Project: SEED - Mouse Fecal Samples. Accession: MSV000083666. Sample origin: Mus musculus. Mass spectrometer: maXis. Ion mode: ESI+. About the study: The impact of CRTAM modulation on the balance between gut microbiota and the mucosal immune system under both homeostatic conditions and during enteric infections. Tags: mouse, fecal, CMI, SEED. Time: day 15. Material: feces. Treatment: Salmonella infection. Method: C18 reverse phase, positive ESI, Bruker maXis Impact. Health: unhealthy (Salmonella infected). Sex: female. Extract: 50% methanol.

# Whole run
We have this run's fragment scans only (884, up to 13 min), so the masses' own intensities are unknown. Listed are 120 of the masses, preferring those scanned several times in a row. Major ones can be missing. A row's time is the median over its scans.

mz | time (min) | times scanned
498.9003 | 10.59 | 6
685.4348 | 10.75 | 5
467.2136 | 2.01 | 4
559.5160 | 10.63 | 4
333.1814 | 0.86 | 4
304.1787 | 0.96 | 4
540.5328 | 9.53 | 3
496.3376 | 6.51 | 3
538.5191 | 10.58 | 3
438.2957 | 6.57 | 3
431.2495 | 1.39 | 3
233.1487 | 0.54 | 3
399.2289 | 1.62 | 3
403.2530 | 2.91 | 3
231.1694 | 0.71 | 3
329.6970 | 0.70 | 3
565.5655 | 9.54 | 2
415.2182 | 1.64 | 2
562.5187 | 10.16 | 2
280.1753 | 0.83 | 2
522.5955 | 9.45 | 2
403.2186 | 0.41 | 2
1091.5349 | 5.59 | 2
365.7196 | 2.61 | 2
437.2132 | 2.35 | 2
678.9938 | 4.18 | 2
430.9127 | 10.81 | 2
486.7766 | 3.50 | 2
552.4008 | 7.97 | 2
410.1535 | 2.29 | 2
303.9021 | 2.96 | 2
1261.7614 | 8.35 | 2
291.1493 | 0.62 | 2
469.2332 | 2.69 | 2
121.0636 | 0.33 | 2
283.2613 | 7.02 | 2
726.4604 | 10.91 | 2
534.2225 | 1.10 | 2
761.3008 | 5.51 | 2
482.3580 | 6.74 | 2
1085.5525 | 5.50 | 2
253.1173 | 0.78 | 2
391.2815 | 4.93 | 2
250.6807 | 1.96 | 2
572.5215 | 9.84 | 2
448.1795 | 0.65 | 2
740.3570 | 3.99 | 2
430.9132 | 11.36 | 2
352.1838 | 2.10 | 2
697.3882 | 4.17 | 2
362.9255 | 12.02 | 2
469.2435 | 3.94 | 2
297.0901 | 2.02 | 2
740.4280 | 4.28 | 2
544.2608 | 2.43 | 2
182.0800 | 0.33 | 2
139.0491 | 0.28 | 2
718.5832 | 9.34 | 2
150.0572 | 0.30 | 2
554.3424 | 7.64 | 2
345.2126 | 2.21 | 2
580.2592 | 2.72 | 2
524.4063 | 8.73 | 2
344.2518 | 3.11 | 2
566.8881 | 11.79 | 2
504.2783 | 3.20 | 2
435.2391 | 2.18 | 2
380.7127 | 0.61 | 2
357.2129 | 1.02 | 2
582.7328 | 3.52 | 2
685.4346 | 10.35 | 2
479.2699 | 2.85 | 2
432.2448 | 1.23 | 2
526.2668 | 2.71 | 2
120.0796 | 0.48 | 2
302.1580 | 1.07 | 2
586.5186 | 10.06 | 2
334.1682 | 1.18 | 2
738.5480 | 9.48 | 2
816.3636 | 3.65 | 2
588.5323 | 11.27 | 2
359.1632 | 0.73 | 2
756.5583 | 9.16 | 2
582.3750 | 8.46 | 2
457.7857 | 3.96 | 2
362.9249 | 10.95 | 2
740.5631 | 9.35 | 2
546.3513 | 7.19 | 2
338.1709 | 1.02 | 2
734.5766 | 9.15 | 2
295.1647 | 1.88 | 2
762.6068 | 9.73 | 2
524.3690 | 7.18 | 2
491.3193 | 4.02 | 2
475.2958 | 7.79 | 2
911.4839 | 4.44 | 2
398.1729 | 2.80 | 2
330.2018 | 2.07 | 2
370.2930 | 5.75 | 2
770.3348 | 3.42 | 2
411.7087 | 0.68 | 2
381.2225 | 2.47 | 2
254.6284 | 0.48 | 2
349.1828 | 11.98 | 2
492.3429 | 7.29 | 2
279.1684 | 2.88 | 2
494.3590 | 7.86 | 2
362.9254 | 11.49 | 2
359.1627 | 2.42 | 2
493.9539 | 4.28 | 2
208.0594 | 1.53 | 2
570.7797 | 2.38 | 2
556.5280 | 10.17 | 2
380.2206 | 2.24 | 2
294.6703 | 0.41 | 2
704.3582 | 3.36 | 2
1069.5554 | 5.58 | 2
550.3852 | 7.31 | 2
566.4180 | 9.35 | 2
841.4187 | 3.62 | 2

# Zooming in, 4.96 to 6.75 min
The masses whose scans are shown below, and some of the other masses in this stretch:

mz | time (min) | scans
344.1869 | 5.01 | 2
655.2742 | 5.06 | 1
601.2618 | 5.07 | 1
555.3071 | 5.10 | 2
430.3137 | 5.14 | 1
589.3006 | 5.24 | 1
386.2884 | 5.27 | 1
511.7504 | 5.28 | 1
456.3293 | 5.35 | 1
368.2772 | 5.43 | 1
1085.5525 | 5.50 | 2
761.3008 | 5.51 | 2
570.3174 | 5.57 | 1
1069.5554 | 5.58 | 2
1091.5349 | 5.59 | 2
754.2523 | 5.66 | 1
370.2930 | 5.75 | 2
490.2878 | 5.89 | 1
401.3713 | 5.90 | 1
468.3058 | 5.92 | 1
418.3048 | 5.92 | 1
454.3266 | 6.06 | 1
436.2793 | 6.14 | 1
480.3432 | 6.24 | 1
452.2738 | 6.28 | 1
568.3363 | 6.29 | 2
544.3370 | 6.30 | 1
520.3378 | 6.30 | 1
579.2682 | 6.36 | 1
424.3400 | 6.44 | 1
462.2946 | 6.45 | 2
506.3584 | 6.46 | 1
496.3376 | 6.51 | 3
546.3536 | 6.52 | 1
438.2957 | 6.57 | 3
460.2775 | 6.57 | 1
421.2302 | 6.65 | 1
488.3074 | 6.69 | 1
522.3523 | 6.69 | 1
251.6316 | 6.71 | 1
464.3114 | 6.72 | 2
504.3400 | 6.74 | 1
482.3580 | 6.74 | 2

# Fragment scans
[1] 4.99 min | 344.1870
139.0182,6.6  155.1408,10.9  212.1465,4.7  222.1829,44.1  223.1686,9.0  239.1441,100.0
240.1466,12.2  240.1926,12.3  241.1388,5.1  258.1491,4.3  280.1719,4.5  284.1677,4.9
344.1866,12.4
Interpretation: Best ion formula, uncertain: C17H30NO4S+.
Peak assignments:
  155.1408 C10H19O+
  222.1829 C14H24NO+
  223.1686 C14H23O2+
  239.1441 C14H23OS+
  240.1926 C14H26NO2+
  258.1491 C13H24NO2S+ (loss of C4H6O2)
  280.1719 C16H26NOS+ (loss of CH2O2 + H2O)
  344.1866 precursor

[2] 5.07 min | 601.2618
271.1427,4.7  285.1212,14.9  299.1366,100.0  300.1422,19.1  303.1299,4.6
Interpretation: Ion formula C33H37N4O7+; adduct and structure open.
Peak assignments:
  271.1427 C16H19N2O2+
  285.1212 C16H17N2O3+
  299.1366 C17H19N2O3+
  303.1299 C16H19N2O4+

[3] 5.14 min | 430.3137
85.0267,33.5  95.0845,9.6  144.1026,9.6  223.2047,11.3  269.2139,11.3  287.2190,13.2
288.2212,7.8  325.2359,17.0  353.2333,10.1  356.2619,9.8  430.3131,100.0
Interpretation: Ion formula C23H44NO6+; adduct and structure open.
Peak assignments:
  85.0267 C4H5O2+
  95.0845 C7H11+
  223.2047 C15H27O+
  287.2190 C16H31O4+
  325.2359 C19H33O4+
  430.3131 precursor

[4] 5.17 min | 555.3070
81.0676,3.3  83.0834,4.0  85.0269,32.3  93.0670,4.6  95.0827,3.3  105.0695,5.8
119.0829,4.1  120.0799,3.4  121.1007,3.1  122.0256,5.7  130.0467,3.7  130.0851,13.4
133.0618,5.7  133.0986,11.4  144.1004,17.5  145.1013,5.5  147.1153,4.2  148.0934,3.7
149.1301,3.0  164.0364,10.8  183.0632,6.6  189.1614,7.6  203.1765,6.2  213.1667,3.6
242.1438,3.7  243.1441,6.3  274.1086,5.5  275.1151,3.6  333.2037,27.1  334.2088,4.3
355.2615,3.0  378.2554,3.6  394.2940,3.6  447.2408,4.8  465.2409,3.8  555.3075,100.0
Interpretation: By mass alone: 147.1153 C11H15+, 121.1007 C9H13+, 105.0695 C8H9+.

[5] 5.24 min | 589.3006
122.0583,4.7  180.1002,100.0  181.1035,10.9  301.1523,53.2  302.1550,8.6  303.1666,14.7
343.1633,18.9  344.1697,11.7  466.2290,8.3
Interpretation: Ion C33H41N4O6+, likely [M+H]+ of C33H40N4O6; structure open.
Peak assignments:
  122.0583 C7H8NO+
  180.1002 C10H14NO2+
  301.1523 C17H21N2O3+
  303.1666 C17H23N2O3+
  343.1633 C19H23N2O4+
  344.1697 C19H24N2O4+•
  466.2290 C26H32N3O5+
Candidates for C33H40N4O6 [M+H]+, with the chance of each:
  C=CC1=C(C)C(Cc2[nH]c(Cc3[nH]c(CC4NC(=O)C(C)=C4C=C)c(C)c3CCC(=O)O)c(CCC(=O)O)c2C)NC1=O: 0.40
  C=CC1=C(C)C(Cc2[nH]c(Cc3[nH]c(CC4NC(=O)C(C=C)=C4C)c(C)c3CCC(=O)O)c(CCC(=O)O)c2C)NC1=O (in silico): 0.03
  not listed: 0.57

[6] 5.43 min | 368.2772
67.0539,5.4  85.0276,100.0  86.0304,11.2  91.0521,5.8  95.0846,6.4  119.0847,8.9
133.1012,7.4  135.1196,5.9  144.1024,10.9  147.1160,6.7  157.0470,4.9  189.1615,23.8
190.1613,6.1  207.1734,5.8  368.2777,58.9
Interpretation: Ion formula C21H38NO4+; adduct and structure open.
Peak assignments:
  67.0539 C5H7+
  85.0276 C4H5O2+
  95.0846 C7H11+
  119.0847 C9H11+
  147.1160 C11H15+
  157.0470 C7H9O4+
  189.1615 C14H21+
  207.1734 C14H23O+
  368.2777 precursor

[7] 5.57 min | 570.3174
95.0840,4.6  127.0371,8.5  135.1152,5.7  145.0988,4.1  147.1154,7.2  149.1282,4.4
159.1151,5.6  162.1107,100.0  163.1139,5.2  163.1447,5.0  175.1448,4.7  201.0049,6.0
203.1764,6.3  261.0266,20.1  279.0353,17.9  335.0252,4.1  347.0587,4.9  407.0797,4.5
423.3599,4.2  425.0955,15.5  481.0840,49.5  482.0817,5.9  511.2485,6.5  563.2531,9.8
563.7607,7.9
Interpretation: By mass alone: 159.1151 C12H15+, 147.1154 C11H15+, 135.1152 C10H15+.

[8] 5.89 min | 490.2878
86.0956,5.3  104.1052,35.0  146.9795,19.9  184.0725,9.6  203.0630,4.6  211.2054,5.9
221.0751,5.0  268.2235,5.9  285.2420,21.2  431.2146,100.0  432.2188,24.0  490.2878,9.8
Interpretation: [M+Na]+ of C22H46NO7P. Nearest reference: LPC 14:0; the fit is partial.
Peak assignments:
  86.0956 C5H12N+
  104.1052 C5H14NO+
  146.9795 C2H5NaO4P+
  285.2420 C20H31N+•
  431.2146 C19H37NaO7P+ (loss of C3H9N)
  490.2878 precursor

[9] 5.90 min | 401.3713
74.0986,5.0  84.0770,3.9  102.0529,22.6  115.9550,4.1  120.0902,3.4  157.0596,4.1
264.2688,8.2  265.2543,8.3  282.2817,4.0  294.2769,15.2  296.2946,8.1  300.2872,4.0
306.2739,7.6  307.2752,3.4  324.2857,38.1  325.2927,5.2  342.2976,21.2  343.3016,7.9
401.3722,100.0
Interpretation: Precursor loses C3H9N to 342.2976. By mass alone: 102.0529 C4H8NO2+. Candidate ion formulas, none certain: C23H49N2O3+, score 0.27.

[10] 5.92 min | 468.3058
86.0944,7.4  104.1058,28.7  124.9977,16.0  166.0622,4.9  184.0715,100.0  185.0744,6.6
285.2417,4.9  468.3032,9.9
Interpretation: Comes out with scan 8, and the two masses fit one molecule, C22H46NO7P, as [M+Na]+ there and [M+H]+ here. LPC 14:0, C22H46NO7P, [M+H]+; lysophosphatidylcholine by its class-specific fragments. Branching and the place of the chain on the backbone are not determined.
Peak assignments:
  104.1058 C5H14NO+
  124.9977 C2H6O4P+
  166.0622 C5H13NO3P+
  184.0715 C5H15NO4P+
  468.3032 precursor

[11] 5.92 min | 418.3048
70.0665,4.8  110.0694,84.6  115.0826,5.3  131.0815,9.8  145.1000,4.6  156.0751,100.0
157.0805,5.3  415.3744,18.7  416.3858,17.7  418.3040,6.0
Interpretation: Ion C24H40N3O3+, likely [M+H]+ of C24H39N3O3; structure open.
Peak assignments:
  110.0694 C5H8N3+
  145.1000 C11H13+
  156.0751 C6H10N3O2+
  418.3040 precursor

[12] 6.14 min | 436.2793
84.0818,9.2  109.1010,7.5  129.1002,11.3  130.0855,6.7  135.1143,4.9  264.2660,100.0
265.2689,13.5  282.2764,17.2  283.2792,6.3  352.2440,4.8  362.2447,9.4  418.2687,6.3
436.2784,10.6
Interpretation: Best ion formula, uncertain: C21H43NO6P+.
Peak assignments:
  109.1010 C8H13+
  130.0855 C6H12NO2+
  264.2660 C18H34N+
  282.2764 C18H36NO+
  418.2687 C21H41NO5P+ (loss of H2O)
  436.2784 precursor

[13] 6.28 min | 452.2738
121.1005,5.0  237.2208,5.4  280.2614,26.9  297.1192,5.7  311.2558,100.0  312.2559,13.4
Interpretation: [M+H]+ of LPE 16:1, C21H42NO7P (rule-based lipid annotation). The chain is known only by its carbons and double bonds.
Peak assignments:
  121.1005 C9H13+
  280.2614 C18H34NO+
  311.2558 C19H35O3+

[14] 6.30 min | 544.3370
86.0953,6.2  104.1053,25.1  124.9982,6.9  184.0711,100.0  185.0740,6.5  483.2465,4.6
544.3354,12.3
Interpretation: [M+H]+ of LPC 20:4, C28H50NO7P (rule-based lipid annotation). The chain is known only by its carbons and double bonds.
Peak assignments:
  86.0953 C5H12N+
  104.1053 C5H14NO+
  124.9982 C2H6O4P+
  184.0711 C5H15NO4P+
  544.3354 precursor

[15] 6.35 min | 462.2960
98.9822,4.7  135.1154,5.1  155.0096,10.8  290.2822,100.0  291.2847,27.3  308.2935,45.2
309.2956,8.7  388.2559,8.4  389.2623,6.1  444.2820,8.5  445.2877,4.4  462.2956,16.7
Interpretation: Probably LPE O-18:3, C23H44NO6P, as [M+H]+.
Peak assignments:
  98.9822 H4O4P+
  135.1154 C10H15+
  155.0096 C3H8O5P+
  290.2822 C20H36N+
  308.2935 C20H38NO+
  388.2559 C20H39NO4P+ (loss of C3H6O2)
  444.2820 C23H43NO5P+ (loss of H2O)
  462.2956 precursor

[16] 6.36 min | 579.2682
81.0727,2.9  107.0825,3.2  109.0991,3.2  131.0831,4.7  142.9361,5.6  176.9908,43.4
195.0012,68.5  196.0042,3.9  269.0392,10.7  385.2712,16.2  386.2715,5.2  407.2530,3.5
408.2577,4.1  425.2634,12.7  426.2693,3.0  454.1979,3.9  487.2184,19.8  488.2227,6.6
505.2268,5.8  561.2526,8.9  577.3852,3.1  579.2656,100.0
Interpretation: Probably LPG 22:6, C28H45O9P, as [M+Na]+.
Peak assignments:
  109.0991 C8H13+
  131.0831 C10H11+
  176.9908 C3H7NaO5P+
  195.0012 C3H9NaO6P+
  385.2712 C25H37O3+
  561.2526 C28H43NaO8P+ (loss of H2O)
  579.2656 precursor

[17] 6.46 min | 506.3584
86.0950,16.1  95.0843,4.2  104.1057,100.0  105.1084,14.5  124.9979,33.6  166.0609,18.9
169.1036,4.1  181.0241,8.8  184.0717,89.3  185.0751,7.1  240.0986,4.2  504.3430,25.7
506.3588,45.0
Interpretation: A weak lead: LPC O-18:2, C26H52NO6P, [M+H]+.
Peak assignments:
  86.0950 C5H12N+
  95.0843 C7H11+
  104.1057 C5H14NO+
  124.9979 C2H6O4P+
  166.0609 C5H13NO3P+
  181.0241 C5H10O5P+
  184.0717 C5H15NO4P+
  506.3588 precursor

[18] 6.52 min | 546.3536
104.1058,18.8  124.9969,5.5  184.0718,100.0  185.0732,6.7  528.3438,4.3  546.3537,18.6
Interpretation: LPC 20:3, C28H52NO7P, [M+H]+; lysophosphatidylcholine by its class-specific fragments.
Peak assignments:
  104.1058 C5H14NO+
  184.0718 C5H15NO4P+
  546.3537 precursor

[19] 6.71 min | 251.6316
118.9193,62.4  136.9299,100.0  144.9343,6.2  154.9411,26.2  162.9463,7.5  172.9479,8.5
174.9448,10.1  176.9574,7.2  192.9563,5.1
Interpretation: Reads as inorganic or metal-containing ion.

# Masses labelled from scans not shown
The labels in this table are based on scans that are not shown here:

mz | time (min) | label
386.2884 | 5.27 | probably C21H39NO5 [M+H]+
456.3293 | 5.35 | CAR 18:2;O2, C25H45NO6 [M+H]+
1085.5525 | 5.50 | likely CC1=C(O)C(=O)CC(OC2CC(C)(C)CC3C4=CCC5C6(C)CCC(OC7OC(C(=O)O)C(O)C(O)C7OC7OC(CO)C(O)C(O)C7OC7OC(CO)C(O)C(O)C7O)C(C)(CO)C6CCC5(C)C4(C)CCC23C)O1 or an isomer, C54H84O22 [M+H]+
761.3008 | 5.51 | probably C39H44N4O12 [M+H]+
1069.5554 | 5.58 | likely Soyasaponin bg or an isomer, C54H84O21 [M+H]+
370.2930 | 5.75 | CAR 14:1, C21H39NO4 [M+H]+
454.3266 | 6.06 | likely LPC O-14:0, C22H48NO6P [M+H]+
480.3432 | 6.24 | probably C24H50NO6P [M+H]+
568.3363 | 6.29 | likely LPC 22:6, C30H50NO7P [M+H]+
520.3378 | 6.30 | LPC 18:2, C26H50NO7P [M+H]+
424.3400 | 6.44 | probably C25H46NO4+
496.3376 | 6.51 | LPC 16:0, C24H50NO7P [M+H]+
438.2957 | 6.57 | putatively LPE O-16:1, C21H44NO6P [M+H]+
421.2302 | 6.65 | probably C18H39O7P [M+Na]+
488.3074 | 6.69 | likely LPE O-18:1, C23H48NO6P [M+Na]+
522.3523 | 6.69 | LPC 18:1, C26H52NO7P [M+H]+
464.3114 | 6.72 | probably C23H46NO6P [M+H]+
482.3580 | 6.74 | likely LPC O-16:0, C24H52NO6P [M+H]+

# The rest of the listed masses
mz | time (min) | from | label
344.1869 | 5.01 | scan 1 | tentatively C17H30NO4S+
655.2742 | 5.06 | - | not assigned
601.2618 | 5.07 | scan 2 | C33H37N4O7+
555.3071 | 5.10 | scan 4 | not assigned
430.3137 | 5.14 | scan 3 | C23H44NO6+
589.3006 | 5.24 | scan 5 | probably C33H40N4O6 [M+H]+
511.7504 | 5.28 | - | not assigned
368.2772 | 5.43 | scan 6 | C21H38NO4+
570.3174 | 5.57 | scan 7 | not assigned
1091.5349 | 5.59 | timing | probably [M+Na]+ of the molecule that gives 1069.5554 (likely Soyasaponin bg or an isomer)
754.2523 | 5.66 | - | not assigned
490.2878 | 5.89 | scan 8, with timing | probably [M+Na]+ of the molecule that gives 468.3058 (LPC 14:0)
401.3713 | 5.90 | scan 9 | not assigned
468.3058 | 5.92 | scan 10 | LPC 14:0, C22H46NO7P [M+H]+
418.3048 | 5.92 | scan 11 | probably C24H39N3O3 [M+H]+
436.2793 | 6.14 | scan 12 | tentatively C21H43NO6P+
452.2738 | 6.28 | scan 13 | LPE 16:1, C21H42NO7P [M+H]+
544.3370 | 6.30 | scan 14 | LPC 20:4, C28H50NO7P [M+H]+
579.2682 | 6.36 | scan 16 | likely LPG 22:6, C28H45O9P [M+Na]+
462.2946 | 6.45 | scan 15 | likely LPE O-18:3, C23H44NO6P [M+H]+
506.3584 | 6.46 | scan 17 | tentatively LPC O-18:2, C26H52NO6P [M+H]+
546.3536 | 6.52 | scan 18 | LPC 20:3, C28H52NO7P [M+H]+
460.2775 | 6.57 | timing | probably [M+Na]+ of the molecule that gives 438.2957 (putatively LPE O-16:1)
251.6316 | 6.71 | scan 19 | probably an inorganic or metal-containing ion
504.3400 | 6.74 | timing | probably [M+Na]+ of the molecule that gives 482.3580 (likely LPC O-16:0)

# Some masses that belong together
- At 5.58 min, 2 masses probably come from one molecule, likely Soyasaponin bg or an isomer (C54H84O21): 1069.5554 [M+H]+ and 1091.5349 [M+Na]+.
- At 5.92 min, 2 masses probably come from one molecule, LPC 14:0 (C22H46NO7P): 468.3058 [M+H]+ and 490.2878 [M+Na]+.
- At 6.57 min, 2 masses probably come from one molecule, putatively LPE O-16:1 (C21H44NO6P): 438.2957 [M+H]+ and 460.2775 [M+Na]+.
- At 6.74 min, 2 masses probably come from one molecule, likely LPC O-16:0 (C24H52NO6P): 482.3580 [M+H]+ and 504.3400 [M+Na]+.